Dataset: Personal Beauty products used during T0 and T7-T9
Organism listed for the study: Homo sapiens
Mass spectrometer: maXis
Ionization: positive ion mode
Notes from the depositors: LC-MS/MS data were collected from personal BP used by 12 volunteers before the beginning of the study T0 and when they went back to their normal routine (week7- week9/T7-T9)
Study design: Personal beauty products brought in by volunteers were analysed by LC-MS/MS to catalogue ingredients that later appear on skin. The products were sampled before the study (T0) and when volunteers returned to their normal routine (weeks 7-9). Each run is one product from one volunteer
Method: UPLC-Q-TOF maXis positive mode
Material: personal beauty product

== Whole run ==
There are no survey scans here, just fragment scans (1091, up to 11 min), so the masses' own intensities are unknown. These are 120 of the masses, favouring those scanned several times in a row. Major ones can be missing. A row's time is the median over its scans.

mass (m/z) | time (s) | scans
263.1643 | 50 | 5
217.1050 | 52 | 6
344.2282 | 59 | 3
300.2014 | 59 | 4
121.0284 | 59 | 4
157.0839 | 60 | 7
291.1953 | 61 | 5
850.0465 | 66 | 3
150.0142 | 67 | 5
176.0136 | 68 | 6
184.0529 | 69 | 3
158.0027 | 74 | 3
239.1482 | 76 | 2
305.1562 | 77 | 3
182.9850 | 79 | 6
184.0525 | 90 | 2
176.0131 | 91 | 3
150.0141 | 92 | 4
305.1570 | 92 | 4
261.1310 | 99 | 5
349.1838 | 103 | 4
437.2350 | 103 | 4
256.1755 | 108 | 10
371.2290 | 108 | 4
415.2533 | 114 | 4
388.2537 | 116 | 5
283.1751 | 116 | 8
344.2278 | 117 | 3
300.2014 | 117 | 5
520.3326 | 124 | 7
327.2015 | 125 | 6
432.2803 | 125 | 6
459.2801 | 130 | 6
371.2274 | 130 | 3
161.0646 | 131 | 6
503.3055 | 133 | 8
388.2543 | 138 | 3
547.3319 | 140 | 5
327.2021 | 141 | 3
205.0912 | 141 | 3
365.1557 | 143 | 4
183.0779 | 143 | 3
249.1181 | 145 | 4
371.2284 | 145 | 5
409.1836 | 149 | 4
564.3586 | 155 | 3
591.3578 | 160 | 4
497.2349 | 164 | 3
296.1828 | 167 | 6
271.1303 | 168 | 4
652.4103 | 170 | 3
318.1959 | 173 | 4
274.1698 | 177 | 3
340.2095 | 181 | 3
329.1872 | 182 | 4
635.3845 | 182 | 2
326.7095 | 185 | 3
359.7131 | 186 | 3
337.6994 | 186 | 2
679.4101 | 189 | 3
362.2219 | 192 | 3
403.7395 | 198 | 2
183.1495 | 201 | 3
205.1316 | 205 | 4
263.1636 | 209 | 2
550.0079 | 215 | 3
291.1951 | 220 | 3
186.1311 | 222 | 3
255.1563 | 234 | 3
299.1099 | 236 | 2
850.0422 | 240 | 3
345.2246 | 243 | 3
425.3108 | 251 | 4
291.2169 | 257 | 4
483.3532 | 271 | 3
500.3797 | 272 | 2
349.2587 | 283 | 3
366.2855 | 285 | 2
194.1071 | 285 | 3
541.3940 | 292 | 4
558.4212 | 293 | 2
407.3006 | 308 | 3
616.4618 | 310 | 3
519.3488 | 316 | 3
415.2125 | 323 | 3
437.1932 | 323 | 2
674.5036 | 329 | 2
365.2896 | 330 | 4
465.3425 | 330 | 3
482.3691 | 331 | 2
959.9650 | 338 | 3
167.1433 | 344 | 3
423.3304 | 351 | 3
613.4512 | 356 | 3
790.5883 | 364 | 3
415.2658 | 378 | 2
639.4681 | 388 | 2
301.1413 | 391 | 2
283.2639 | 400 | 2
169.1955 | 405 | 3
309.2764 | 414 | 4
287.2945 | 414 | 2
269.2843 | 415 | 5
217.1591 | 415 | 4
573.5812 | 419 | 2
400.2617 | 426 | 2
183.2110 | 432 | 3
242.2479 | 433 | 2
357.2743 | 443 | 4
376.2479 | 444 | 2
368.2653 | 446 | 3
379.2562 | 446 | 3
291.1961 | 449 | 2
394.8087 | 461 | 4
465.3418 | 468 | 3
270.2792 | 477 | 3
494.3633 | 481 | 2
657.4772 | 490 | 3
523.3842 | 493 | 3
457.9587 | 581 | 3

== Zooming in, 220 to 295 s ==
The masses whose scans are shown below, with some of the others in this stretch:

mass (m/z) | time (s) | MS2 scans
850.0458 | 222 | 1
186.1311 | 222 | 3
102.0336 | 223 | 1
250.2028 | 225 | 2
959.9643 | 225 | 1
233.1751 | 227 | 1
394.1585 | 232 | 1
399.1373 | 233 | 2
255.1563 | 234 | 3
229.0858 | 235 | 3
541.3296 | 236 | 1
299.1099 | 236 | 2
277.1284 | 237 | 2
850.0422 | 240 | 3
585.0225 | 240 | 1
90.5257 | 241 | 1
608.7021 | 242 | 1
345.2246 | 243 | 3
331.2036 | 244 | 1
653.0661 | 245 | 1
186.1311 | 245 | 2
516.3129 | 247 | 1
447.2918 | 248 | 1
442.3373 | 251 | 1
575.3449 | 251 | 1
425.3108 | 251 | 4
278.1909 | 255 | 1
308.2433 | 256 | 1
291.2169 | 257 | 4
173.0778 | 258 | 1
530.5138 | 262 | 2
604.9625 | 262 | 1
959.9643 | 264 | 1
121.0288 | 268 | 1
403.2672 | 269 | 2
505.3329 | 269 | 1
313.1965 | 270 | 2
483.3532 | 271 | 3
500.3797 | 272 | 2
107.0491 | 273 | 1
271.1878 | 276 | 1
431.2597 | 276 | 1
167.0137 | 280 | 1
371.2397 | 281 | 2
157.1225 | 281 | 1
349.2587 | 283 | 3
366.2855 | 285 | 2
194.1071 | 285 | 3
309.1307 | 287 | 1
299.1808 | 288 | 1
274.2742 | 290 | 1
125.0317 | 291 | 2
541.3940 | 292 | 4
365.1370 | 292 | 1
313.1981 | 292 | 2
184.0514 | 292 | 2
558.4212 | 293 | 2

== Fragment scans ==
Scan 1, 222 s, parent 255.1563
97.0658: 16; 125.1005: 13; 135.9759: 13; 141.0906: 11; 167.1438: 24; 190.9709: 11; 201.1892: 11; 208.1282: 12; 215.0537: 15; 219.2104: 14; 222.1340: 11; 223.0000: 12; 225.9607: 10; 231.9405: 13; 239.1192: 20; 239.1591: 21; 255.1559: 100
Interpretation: Tentative composition C12H24NaO4+. Another ion of the same compound would help confirm this.

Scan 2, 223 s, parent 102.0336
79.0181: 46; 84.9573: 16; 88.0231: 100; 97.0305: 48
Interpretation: Tentative composition C7H4N+. Another ion of the same compound would help confirm this. Some main peaks are unassigned, so the spectrum may be mixed.

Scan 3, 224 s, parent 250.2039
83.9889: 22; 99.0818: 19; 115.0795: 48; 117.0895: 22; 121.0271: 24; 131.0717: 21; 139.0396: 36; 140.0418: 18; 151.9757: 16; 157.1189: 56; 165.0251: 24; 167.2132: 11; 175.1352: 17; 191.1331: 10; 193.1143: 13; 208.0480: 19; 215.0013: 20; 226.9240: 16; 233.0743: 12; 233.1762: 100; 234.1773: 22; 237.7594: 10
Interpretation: Tentative composition C12H28NO4+. A better scan would help confirm this. Some main peaks are unassigned, so the spectrum may be mixed.

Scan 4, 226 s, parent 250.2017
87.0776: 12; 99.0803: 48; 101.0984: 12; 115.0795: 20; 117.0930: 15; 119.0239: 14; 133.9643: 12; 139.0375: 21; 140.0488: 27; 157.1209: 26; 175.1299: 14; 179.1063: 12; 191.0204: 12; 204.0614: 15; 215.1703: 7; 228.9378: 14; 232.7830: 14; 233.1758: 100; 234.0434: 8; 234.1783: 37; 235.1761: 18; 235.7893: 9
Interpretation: Tentative composition C12H28NO4+. Some main peaks are unassigned, so the spectrum may be mixed.

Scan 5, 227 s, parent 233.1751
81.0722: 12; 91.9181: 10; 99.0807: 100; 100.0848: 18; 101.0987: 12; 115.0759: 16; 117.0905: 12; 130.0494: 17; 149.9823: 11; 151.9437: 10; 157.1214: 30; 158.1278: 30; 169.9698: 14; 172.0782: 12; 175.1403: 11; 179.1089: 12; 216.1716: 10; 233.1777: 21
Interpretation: Tentative composition C12H25O4+. A better scan would help confirm this.

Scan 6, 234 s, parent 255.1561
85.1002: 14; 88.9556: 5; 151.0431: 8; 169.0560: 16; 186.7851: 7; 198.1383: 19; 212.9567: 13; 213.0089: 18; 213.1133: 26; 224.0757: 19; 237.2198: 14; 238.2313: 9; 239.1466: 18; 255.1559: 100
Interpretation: Tentative composition C12H24NaO4+. Another ion of the same compound would help confirm this.

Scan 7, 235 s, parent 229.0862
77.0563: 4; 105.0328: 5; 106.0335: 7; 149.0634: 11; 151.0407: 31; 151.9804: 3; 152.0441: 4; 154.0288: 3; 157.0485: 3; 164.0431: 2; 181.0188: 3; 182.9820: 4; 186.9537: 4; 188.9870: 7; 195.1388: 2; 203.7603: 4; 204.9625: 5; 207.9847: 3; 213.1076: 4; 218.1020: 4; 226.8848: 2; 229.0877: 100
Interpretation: C14H13O3+; most likely C14H12O3 as [M+H]+. No structure assigned.

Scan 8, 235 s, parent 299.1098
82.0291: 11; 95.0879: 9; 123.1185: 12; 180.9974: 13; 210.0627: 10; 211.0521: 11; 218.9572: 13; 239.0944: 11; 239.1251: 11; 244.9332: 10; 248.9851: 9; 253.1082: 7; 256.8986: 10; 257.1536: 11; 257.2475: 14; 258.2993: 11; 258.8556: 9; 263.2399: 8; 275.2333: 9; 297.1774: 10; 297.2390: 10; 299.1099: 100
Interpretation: Composition C12H20NaO7+; not identified further. A better scan would help confirm this. Some main peaks are unassigned, so the spectrum may be mixed.

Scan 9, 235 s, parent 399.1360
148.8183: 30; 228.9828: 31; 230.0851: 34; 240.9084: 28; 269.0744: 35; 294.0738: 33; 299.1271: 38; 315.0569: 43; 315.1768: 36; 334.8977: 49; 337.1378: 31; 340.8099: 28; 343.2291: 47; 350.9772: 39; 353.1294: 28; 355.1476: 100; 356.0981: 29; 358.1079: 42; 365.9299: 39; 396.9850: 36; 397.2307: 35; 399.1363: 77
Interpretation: Neutral losses: CO2 to 355.1476, CH2O2 to 353.1294. Formula: undetermined. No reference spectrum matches.

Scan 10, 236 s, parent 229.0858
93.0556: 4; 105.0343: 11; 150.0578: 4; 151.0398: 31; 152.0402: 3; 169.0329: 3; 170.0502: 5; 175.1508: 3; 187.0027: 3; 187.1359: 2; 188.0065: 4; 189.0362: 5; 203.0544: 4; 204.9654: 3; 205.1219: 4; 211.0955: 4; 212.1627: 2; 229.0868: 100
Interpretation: C14H13O3+; most likely C14H12O3 as [M+H]+. No structure assigned.

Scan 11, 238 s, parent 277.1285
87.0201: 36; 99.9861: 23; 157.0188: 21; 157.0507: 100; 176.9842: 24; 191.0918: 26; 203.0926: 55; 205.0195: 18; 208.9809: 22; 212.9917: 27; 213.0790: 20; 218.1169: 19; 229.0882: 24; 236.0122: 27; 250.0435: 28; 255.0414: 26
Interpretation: [M+H]+ of C12H20O7; best candidate, uncertain: Triethyl citrate, CCOC(=O)CC(O)(CC(=O)OCC)C(=O)OCC. Some main peaks are unassigned, so the spectrum may be mixed.

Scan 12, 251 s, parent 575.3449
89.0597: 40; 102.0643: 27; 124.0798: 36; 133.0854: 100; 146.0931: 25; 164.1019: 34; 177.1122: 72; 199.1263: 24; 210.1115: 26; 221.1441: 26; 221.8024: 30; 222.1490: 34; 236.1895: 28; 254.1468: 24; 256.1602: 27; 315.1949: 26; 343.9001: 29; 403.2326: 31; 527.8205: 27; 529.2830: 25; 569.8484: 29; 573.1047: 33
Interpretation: Low-mass fragments fit 89.0597 C4H9O2+. Often a marker: 89.0597 (polyethylene glycol unit); isomers are possible. Formula: undetermined. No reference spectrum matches.

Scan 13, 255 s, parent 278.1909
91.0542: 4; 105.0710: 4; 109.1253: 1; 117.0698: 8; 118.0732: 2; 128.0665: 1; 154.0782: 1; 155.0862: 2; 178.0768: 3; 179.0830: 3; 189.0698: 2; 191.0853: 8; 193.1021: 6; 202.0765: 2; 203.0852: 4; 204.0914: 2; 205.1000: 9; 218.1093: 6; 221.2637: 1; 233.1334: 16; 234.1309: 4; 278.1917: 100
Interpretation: Composition C20H24N+; not identified further.
Peak formulas, by exact mass:
278.1917: C20H24N+ (precursor)
233.1334: C18H17+ (C2H7N lost)
205.1000: C16H13+ (C4H11N lost)
193.1021: C15H13+ (C5H11N lost)
191.0853: C15H11+ (C5H13N lost)
155.0862: C12H11+ (C8H13N lost)
117.0698: C9H9+ (C11H15N lost)
105.0710: C8H9+ (C12H15N lost)
91.0542: C7H7+ (C13H17N lost)

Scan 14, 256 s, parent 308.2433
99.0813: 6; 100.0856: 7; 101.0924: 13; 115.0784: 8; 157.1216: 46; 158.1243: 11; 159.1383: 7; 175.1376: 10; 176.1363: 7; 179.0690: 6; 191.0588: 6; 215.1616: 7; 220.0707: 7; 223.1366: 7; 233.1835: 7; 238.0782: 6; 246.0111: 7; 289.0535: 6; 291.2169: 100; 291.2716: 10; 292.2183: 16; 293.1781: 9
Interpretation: Composition C15H34NO5+; not identified further. Another ion of the same compound would help confirm this.
Peak formulas, by exact mass:
291.2169: C15H31O5+ (NH3 lost)
159.1383: C9H19O2+ (C6H15NO3 lost)
157.1216: C9H17O2+
99.0813: C6H11O+

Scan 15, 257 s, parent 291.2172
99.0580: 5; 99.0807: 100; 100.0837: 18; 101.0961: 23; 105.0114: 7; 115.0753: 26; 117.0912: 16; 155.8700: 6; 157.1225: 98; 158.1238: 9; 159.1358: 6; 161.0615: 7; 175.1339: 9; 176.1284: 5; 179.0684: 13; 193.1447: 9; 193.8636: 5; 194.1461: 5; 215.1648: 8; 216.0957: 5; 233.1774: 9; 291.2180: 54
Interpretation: C15H31O5+; most likely C15H30O5 as [M+H]+. No structure assigned.
Peak formulas, by exact mass:
291.2180: C15H31O5+ (precursor)
215.1648: C12H23O3+ (C3H8O2 lost)
193.1447: C9H21O4+ (C6H10O lost)
175.1339: C9H19O3+ (C6H12O2 lost)
157.1225: C9H17O2+ (C6H14O3 lost)
117.0912: C6H13O2+ (C9H18O3 lost)
115.0753: C6H11O2+ (C9H20O3 lost)
101.0961: C6H13O+ (C9H18O4 lost)
99.0807: C6H11O+ (C9H20O4 lost)

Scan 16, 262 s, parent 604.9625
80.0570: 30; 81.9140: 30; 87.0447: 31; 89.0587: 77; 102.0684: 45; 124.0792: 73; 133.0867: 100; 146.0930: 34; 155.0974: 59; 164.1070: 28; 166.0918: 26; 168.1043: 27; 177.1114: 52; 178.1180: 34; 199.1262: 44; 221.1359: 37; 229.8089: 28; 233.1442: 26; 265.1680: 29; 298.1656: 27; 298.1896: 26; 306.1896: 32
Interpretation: Low-mass fragments fit 89.0587 C4H9O2+, 87.0447 C4H7O2+. Often a marker: 89.0587 (polyethylene glycol unit); isomers are possible. Formula: undetermined. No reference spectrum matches.

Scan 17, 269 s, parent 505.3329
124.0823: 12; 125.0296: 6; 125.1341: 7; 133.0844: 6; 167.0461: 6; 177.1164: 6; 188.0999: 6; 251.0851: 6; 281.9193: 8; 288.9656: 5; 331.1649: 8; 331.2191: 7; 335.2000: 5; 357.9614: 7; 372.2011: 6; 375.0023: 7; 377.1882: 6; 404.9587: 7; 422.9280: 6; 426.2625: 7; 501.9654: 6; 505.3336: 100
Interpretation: Tentative composition C24H50NaO9+. Another ion of the same compound would help confirm this.

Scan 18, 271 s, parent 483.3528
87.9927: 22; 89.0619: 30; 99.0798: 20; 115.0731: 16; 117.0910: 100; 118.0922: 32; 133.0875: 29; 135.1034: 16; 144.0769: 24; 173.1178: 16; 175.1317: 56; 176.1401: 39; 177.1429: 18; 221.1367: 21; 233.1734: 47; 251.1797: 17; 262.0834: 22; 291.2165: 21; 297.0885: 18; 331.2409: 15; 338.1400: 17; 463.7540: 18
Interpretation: [M+H]+ of C24H50O9, probably PPG (8), CC(O)COC(C)COC(C)COC(C)COC(C)COC(C)COC(C)COC(C)CO.

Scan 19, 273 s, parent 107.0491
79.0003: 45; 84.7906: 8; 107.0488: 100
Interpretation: Tentative composition C7H7O+. Possibly formed in the source.

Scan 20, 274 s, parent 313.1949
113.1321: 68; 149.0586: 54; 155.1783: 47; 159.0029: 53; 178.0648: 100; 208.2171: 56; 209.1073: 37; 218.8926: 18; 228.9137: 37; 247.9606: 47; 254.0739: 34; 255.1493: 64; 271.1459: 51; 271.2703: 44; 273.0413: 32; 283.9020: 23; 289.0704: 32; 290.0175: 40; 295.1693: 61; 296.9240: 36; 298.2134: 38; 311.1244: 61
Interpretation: Neutral losses: C3H6 to 271.1459. Low-mass fragments fit 155.1783 C11H23+, 113.1321 C8H17+. Formula: undetermined. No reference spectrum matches.

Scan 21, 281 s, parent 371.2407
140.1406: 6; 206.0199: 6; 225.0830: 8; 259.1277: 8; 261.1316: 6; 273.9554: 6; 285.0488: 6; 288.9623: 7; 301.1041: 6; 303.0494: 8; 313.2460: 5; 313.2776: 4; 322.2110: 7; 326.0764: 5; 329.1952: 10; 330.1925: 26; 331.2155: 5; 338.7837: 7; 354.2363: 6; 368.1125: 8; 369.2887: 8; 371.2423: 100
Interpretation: Composition C18H36NaO6+; not identified further. Another ion of the same compound would help confirm this.

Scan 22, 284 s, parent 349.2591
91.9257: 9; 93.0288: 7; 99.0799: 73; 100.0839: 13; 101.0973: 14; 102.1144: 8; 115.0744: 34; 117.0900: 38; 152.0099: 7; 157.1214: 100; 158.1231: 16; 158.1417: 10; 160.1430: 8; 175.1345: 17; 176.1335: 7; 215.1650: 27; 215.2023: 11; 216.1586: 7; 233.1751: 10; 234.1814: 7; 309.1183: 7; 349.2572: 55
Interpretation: Composition C18H37O6+; not identified further.
Peak formulas, by exact mass:
349.2572: C18H37O6+ (precursor)
233.1751: C12H25O4+ (C6H12O2 lost)
215.1650: C12H23O3+ (C6H14O3 lost)
157.1214: C9H17O2+ (C9H20O4 lost)
117.0900: C6H13O2+
115.0744: C6H11O2+
101.0973: C6H13O+
99.0799: C6H11O+

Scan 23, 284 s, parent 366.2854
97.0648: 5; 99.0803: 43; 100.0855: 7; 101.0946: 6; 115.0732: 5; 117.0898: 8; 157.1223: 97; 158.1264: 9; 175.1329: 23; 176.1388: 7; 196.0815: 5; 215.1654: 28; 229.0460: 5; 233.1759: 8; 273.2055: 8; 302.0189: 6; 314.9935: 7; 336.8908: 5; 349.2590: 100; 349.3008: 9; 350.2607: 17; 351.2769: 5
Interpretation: C18H40NO6+; most likely C18H36O6 as [M+NH4]+. No structure assigned.
Ranked candidates for C18H36O6 [M+NH4]+:
CC1COC(C)COC(C)COC(C)COC(C)COC(C)CO1: 0.08
1,5,9,13,17,21-hexaoxacyclotetracosane, C1COCCCOCCCOCCCOCCCOCCCOC1: 0.04
C=CCOCC(C)OCC(C)OCC(C)OCC(C)OCC(C)O: 0.03
other: 0.85
Peak formulas, by exact mass:
349.2590: C18H37O6+ (NH3 lost)
273.2055: C15H29O4+
233.1759: C12H25O4+ (C6H15NO2 lost)
196.0815: C6H14NO6+ (C12H26 lost)
175.1329: C9H19O3+ (C9H21NO3 lost)
157.1223: C9H17O2+
117.0898: C6H13O2+
101.0946: C6H13O+
99.0803: C6H11O+
97.0648: C6H9O+

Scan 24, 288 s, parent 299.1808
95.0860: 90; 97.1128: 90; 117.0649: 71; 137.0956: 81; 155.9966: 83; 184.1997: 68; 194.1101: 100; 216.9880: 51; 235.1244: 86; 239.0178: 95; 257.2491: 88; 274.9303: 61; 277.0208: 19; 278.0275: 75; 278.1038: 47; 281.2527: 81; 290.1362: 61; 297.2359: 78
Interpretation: Low-mass fragments fit 95.0860 C7H11+. Formula: undetermined. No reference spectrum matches.

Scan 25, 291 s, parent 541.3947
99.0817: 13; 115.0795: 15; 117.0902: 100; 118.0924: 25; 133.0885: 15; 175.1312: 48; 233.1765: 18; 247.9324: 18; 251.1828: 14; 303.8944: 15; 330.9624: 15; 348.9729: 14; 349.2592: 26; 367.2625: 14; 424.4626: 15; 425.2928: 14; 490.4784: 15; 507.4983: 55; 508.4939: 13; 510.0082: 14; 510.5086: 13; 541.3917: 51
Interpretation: [M+H]+ of C27H56O10, probably PPG (9), CC(O)COC(C)COC(C)COC(C)COC(C)COC(C)COC(C)COC(C)COC(C)CO. Some main peaks are unassigned, so the spectrum may be mixed.

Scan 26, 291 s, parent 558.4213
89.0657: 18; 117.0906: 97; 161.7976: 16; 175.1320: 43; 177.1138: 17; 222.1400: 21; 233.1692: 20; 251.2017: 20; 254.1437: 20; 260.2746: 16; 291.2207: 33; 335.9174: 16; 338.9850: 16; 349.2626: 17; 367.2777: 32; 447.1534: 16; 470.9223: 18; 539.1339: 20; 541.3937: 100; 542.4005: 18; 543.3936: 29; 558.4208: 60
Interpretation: Comes out with scan 25, and together they fit one molecule, C27H56O10, as [M+H]+ there and [M+NH4]+ here. So this ion is probably C27H60NO10+.

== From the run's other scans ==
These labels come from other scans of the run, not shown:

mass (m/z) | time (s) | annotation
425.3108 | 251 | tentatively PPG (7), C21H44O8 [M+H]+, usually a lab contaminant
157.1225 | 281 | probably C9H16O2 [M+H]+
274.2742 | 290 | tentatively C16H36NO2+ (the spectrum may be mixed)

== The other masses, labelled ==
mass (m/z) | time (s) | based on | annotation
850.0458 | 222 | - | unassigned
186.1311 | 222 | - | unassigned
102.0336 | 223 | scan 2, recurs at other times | tentatively C7H4N+ (the spectrum may be mixed) (perhaps background, or a peak's tail)
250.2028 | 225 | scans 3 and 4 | tentatively C12H28NO4+ (the spectrum may be mixed)
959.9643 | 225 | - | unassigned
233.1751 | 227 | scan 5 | tentatively C12H25O4+
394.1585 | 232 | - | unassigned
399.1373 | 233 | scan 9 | unassigned
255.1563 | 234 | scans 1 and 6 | tentatively C12H24NaO4+
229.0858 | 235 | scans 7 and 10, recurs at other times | probably C14H12O3 [M+H]+ (perhaps background, or a peak's tail)
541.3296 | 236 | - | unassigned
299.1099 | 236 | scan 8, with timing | probably [M+Na]+ of the molecule that gives 277.1284 (tentatively Triethyl citrate), usually a lab contaminant
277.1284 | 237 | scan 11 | tentatively Triethyl citrate, C12H20O7 [M+H]+ (the spectrum may be mixed), usually a lab contaminant
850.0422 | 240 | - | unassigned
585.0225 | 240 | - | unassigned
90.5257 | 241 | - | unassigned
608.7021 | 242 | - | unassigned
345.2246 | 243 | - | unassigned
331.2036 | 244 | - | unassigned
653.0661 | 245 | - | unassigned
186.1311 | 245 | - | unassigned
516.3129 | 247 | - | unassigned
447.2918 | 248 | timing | probably [M+Na]+ of the molecule that gives 425.3108 (tentatively PPG (7)), usually a lab contaminant
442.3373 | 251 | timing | probably [M+NH4]+ of the molecule that gives 425.3108 (tentatively PPG (7)), usually a lab contaminant
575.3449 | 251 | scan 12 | unassigned
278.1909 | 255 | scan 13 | C20H24N+
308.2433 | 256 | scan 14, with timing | probably [M+NH4]+ of the molecule that gives 291.2169 (C15H30O5)
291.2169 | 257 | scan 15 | probably C15H30O5 [M+H]+
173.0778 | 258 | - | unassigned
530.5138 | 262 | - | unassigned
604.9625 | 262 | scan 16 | unassigned
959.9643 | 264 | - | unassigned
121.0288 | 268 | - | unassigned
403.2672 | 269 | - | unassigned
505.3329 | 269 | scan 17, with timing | probably [M+Na]+ of the molecule that gives 483.3532 (likely PPG (8)), usually a lab contaminant
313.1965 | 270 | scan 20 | unassigned
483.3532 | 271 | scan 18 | likely PPG (8), C24H50O9 [M+H]+, usually a lab contaminant
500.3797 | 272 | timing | probably [M+NH4]+ of the molecule that gives 483.3532 (likely PPG (8)), usually a lab contaminant
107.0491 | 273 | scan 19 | tentatively C7H7O+
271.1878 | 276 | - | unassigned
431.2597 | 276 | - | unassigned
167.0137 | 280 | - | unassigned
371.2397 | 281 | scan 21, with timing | probably [M+Na]+ of the molecule that gives 366.2855 (C18H36O6)
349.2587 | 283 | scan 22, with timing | probably [M+H]+ of the molecule that gives 366.2855 (C18H36O6)
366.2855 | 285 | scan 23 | probably C18H36O6 [M+NH4]+
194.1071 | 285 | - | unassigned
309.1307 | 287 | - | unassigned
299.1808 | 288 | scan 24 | unassigned
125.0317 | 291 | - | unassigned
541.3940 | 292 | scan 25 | likely PPG (9), C27H56O10 [M+H]+ (the spectrum may be mixed), usually a lab contaminant
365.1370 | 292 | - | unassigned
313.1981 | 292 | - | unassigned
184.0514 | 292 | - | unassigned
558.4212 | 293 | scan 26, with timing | probably [M+NH4]+ of the molecule that gives 541.3940 (likely PPG (9)), usually a lab contaminant

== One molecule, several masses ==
- At 237 s, 2 masses probably come from one molecule, tentatively Triethyl citrate (C12H20O7), usually a lab contaminant: 277.1284 [M+H]+ and 299.1099 [M+Na]+.
- At 251 s, 3 masses probably come from one molecule, tentatively PPG (7) (C21H44O8), usually a lab contaminant: 425.3108 [M+H]+, 447.2918 [M+Na]+ and 442.3373 [M+NH4]+.
- At 257 s, 2 masses probably come from one molecule, C15H30O5: 291.2169 [M+H]+ and 308.2433 [M+NH4]+.
- At 271 s, 3 masses probably come from one molecule, likely PPG (8) (C24H50O9), usually a lab contaminant: 483.3532 [M+H]+, 505.3329 [M+Na]+ and 500.3797 [M+NH4]+.
- At 285 s, 3 masses probably come from one molecule, C18H36O6: 366.2855 [M+NH4]+, 349.2587 [M+H]+ and 371.2397 [M+Na]+.
- At 292 s, 2 masses probably come from one molecule, likely PPG (9) (C27H56O10), usually a lab contaminant: 541.3940 [M+H]+ and 558.4212 [M+NH4]+.